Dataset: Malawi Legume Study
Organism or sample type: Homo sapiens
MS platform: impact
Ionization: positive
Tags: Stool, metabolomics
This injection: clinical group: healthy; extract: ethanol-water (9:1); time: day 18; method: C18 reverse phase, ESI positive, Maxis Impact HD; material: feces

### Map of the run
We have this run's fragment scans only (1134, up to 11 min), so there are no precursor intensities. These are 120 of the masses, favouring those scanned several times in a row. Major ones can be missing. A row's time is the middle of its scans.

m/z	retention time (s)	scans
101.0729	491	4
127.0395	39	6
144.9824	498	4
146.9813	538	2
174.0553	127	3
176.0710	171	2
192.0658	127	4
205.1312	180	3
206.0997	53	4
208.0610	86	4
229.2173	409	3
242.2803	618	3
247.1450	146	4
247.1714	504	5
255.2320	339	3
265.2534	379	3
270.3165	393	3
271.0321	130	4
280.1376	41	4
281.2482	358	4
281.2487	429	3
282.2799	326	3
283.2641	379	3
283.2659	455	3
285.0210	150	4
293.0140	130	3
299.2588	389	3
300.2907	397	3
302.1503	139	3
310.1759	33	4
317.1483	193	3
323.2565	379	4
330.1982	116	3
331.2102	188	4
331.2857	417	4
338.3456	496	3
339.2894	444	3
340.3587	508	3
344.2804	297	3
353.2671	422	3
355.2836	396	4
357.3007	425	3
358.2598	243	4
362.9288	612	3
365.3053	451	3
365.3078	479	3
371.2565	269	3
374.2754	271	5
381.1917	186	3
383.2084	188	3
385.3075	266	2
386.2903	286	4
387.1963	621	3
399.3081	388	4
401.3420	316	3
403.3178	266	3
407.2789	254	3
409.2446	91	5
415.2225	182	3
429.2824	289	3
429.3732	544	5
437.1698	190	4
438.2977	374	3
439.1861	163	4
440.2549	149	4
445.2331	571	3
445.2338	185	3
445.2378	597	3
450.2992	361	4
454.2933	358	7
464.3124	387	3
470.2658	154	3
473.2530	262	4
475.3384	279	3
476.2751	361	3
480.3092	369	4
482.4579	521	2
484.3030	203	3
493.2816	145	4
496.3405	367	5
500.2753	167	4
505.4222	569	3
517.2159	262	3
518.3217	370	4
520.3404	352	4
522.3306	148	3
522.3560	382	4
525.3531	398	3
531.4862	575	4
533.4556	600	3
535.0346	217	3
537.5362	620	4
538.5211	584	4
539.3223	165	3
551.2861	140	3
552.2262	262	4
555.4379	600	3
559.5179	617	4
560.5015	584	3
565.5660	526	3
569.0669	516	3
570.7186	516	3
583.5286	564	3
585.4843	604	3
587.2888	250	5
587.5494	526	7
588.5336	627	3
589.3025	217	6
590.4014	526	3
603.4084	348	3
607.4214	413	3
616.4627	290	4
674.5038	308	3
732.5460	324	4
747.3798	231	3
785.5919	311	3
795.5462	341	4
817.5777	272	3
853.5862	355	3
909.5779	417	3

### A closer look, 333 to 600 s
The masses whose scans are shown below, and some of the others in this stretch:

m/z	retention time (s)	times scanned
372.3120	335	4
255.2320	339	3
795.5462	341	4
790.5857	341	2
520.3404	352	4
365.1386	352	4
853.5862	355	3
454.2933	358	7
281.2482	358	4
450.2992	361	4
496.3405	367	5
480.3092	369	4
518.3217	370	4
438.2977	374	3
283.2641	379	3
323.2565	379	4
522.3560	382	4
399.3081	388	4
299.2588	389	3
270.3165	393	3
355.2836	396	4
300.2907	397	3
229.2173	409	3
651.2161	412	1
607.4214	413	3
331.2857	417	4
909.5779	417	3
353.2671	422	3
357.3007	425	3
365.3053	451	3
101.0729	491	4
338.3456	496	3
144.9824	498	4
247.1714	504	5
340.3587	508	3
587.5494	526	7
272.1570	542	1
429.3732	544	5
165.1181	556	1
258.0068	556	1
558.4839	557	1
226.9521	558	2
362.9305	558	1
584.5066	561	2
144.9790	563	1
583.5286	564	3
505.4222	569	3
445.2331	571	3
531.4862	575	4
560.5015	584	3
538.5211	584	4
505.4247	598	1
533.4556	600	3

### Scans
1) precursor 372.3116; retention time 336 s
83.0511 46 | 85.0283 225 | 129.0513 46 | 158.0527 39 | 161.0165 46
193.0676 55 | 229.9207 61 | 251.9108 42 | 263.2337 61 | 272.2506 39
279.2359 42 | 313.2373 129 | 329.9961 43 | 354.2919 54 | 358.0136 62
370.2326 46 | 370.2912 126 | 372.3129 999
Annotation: Tentative composition C21H42NO4+.

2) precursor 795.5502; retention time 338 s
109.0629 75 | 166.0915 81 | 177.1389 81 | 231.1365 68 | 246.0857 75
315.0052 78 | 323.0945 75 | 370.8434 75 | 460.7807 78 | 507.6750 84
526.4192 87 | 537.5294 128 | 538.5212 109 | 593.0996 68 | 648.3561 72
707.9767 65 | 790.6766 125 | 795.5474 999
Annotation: Tentative composition C39H80NaO14+. Another ion of the same compound would help confirm this.

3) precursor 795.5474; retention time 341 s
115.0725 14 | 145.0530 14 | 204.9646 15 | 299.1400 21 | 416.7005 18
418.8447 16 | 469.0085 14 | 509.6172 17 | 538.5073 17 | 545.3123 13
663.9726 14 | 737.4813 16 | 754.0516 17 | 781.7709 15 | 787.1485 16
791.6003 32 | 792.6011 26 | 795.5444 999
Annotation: Tentative composition C39H80NaO14+. Another ion of the same compound would help confirm this.

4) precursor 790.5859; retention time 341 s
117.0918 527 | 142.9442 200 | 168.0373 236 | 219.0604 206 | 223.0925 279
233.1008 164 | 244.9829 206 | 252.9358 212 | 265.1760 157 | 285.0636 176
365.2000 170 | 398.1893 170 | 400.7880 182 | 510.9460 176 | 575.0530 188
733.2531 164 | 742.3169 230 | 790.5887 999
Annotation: Tentative composition C39H84NO14+. Another ion of the same compound would help confirm this. Some main peaks are unassigned, so the spectrum may be mixed.

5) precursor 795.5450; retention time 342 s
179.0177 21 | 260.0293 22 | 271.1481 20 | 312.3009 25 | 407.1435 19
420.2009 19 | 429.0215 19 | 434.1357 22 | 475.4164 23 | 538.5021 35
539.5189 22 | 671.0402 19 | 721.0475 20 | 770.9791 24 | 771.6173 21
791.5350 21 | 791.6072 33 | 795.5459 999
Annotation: Tentative composition C39H80NaO14+. Another ion of the same compound would help confirm this.

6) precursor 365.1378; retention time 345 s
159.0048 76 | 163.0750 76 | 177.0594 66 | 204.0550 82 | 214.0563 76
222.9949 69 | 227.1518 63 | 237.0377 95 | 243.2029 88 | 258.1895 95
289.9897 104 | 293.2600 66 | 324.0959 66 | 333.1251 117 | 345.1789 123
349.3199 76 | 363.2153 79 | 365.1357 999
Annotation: Tentative composition C20H22NaO5+. Another ion of the same compound would help confirm this.

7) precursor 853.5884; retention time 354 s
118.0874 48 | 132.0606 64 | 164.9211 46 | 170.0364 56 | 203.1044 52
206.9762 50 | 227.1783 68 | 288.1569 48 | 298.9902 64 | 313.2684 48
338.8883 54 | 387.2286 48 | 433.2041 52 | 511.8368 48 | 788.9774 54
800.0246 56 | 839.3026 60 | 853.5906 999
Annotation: Tentative composition C42H86NaO15+. Another ion of the same compound would help confirm this.

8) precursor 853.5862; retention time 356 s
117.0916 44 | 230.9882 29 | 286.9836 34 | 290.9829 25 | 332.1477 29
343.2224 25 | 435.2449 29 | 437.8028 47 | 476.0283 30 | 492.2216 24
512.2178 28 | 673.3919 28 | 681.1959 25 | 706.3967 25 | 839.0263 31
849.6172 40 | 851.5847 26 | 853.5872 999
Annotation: The ion is C42H86NaO15+. Another ion of the same compound would help confirm this.

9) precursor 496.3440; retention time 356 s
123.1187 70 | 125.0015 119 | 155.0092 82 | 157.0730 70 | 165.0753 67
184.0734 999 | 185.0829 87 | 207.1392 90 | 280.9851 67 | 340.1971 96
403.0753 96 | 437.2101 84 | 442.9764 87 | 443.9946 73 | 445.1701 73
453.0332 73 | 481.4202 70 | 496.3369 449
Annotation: The ion is C24H51NO7P+. This scan alone may not settle the call. Confidence 0.96.
Assigned peaks:
184.0734 C5H15NO4P+
207.1392 C13H19O2+
496.3369 C24H51NO7P+ precursor

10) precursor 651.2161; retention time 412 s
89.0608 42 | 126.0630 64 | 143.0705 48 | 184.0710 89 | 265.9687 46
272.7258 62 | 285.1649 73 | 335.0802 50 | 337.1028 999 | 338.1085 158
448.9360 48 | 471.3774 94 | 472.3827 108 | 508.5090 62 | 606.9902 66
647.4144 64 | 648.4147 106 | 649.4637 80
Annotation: Candidate ion formulas, none certain: C27H39O18+, score 0.11. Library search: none.

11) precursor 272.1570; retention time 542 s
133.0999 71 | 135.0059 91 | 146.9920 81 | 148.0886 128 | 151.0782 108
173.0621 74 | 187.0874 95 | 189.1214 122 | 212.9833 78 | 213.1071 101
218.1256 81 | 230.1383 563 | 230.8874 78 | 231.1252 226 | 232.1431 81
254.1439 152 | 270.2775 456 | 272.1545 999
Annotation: Mass differences fit 3 H2O to 218.1256. Formula: undetermined. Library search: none.

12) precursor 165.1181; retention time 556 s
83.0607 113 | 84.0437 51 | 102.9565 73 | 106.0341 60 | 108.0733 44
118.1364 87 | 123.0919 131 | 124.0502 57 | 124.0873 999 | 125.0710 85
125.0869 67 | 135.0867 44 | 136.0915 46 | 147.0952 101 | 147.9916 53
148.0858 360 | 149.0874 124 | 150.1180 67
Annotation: Formula: undetermined. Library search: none.

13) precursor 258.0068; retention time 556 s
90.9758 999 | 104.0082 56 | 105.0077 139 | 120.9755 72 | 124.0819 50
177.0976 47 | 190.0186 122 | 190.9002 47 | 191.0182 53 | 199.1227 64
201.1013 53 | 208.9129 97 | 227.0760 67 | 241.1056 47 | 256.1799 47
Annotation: Likely inorganic or metal-containing ion. This scan alone may not settle the call. Confidence 0.78.

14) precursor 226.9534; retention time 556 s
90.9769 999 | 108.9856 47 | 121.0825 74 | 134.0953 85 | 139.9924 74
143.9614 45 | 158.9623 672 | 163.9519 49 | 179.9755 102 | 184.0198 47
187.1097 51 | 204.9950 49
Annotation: Likely salt cluster ion. Confidence 0.97.

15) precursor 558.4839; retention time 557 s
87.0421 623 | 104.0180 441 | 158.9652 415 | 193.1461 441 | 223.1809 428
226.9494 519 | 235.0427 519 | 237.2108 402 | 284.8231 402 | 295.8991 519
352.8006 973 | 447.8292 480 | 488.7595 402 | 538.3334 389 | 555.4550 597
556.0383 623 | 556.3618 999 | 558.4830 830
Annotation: The ion is C34H65NNaO3+. Another ion of the same compound would help confirm this. Some main peaks are unassigned, so the spectrum may be mixed.

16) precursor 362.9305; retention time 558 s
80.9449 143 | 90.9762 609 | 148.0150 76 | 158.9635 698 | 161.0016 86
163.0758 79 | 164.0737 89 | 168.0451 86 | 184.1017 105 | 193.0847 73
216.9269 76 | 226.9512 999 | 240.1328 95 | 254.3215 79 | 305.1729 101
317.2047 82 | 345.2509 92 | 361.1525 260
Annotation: Likely inorganic or metal-containing ion. Confidence 0.80.

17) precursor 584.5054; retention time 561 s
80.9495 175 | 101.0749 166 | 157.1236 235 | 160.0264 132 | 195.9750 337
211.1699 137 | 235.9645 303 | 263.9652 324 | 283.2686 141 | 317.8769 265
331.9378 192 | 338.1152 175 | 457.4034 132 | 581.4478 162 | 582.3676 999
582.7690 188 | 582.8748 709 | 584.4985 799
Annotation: Tentative composition C36H67NNaO3+. Another ion of the same compound would help confirm this. Some main peaks are unassigned, so the spectrum may be mixed.

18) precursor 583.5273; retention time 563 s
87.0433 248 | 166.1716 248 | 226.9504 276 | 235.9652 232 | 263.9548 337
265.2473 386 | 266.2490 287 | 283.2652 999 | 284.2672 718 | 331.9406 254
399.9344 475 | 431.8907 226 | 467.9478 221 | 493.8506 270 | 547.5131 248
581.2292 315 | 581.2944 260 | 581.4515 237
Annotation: Tentative composition C36H71O5+. This scan alone may not settle the call. Some main peaks are unassigned, so the spectrum may be mixed.

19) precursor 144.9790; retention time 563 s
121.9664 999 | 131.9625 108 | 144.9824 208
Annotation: Likely inorganic or metal-containing ion. This scan alone may not settle the call. Confidence 0.64.

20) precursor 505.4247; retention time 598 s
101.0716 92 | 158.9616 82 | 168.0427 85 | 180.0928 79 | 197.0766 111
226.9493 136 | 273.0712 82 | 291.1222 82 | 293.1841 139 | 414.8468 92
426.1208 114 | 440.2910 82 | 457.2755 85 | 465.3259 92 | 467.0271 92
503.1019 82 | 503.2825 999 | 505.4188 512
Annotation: Low-mass fragments fit 101.0716 C4H9N2O+. Formula: undetermined. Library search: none.

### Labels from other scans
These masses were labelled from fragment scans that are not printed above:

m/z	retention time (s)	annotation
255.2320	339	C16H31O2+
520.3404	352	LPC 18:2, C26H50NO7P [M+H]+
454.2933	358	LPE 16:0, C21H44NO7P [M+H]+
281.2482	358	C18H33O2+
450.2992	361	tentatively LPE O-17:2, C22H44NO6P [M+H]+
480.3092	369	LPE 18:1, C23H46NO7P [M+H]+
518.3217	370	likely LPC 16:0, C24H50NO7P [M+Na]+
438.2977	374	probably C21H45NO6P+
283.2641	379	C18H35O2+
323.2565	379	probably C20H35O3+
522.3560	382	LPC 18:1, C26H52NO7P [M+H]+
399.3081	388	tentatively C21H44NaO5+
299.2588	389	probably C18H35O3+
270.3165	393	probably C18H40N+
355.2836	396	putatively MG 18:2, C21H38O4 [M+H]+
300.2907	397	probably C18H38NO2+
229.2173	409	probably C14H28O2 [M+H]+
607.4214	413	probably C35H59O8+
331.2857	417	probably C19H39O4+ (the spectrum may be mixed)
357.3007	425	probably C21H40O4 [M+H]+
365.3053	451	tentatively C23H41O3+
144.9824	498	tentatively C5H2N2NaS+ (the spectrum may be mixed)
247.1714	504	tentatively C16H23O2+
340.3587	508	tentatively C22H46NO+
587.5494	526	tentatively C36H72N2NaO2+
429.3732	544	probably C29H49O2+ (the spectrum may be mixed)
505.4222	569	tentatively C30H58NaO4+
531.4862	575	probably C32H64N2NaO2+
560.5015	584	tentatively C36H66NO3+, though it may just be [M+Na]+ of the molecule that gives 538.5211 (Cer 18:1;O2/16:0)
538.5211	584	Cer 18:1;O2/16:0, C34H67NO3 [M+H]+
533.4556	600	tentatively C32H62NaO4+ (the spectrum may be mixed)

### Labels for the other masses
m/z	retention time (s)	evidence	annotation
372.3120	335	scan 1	tentatively C21H42NO4+
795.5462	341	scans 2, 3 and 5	tentatively C39H80NaO14+
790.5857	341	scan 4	tentatively C39H84NO14+ (the spectrum may be mixed)
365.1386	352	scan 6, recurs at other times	tentatively C20H22NaO5+ (perhaps background, or a peak's tail)
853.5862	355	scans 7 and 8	tentatively C42H86NaO15+
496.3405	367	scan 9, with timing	probably [M+H]+ of the molecule that gives 518.3217 (likely LPC 16:0)
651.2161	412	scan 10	unlabelled
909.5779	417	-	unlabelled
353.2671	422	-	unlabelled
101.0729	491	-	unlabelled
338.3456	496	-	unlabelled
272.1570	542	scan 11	unlabelled
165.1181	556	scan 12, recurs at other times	unlabelled (perhaps background, or a peak's tail)
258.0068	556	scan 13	probably an inorganic or metal-containing ion
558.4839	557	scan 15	probably C34H65NNaO3+ (the spectrum may be mixed)
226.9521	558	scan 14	probably a salt cluster ion
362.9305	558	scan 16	probably an inorganic or metal-containing ion
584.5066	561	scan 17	tentatively C36H67NNaO3+ (the spectrum may be mixed)
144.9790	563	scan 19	probably an inorganic or metal-containing ion
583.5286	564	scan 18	tentatively C36H71O5+ (the spectrum may be mixed)
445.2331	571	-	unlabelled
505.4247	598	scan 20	unlabelled

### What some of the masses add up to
- At 370 s, 2 masses probably come from one molecule, likely LPC 16:0 (C24H50NO7P): 518.3217 [M+Na]+ and 496.3405 [M+H]+.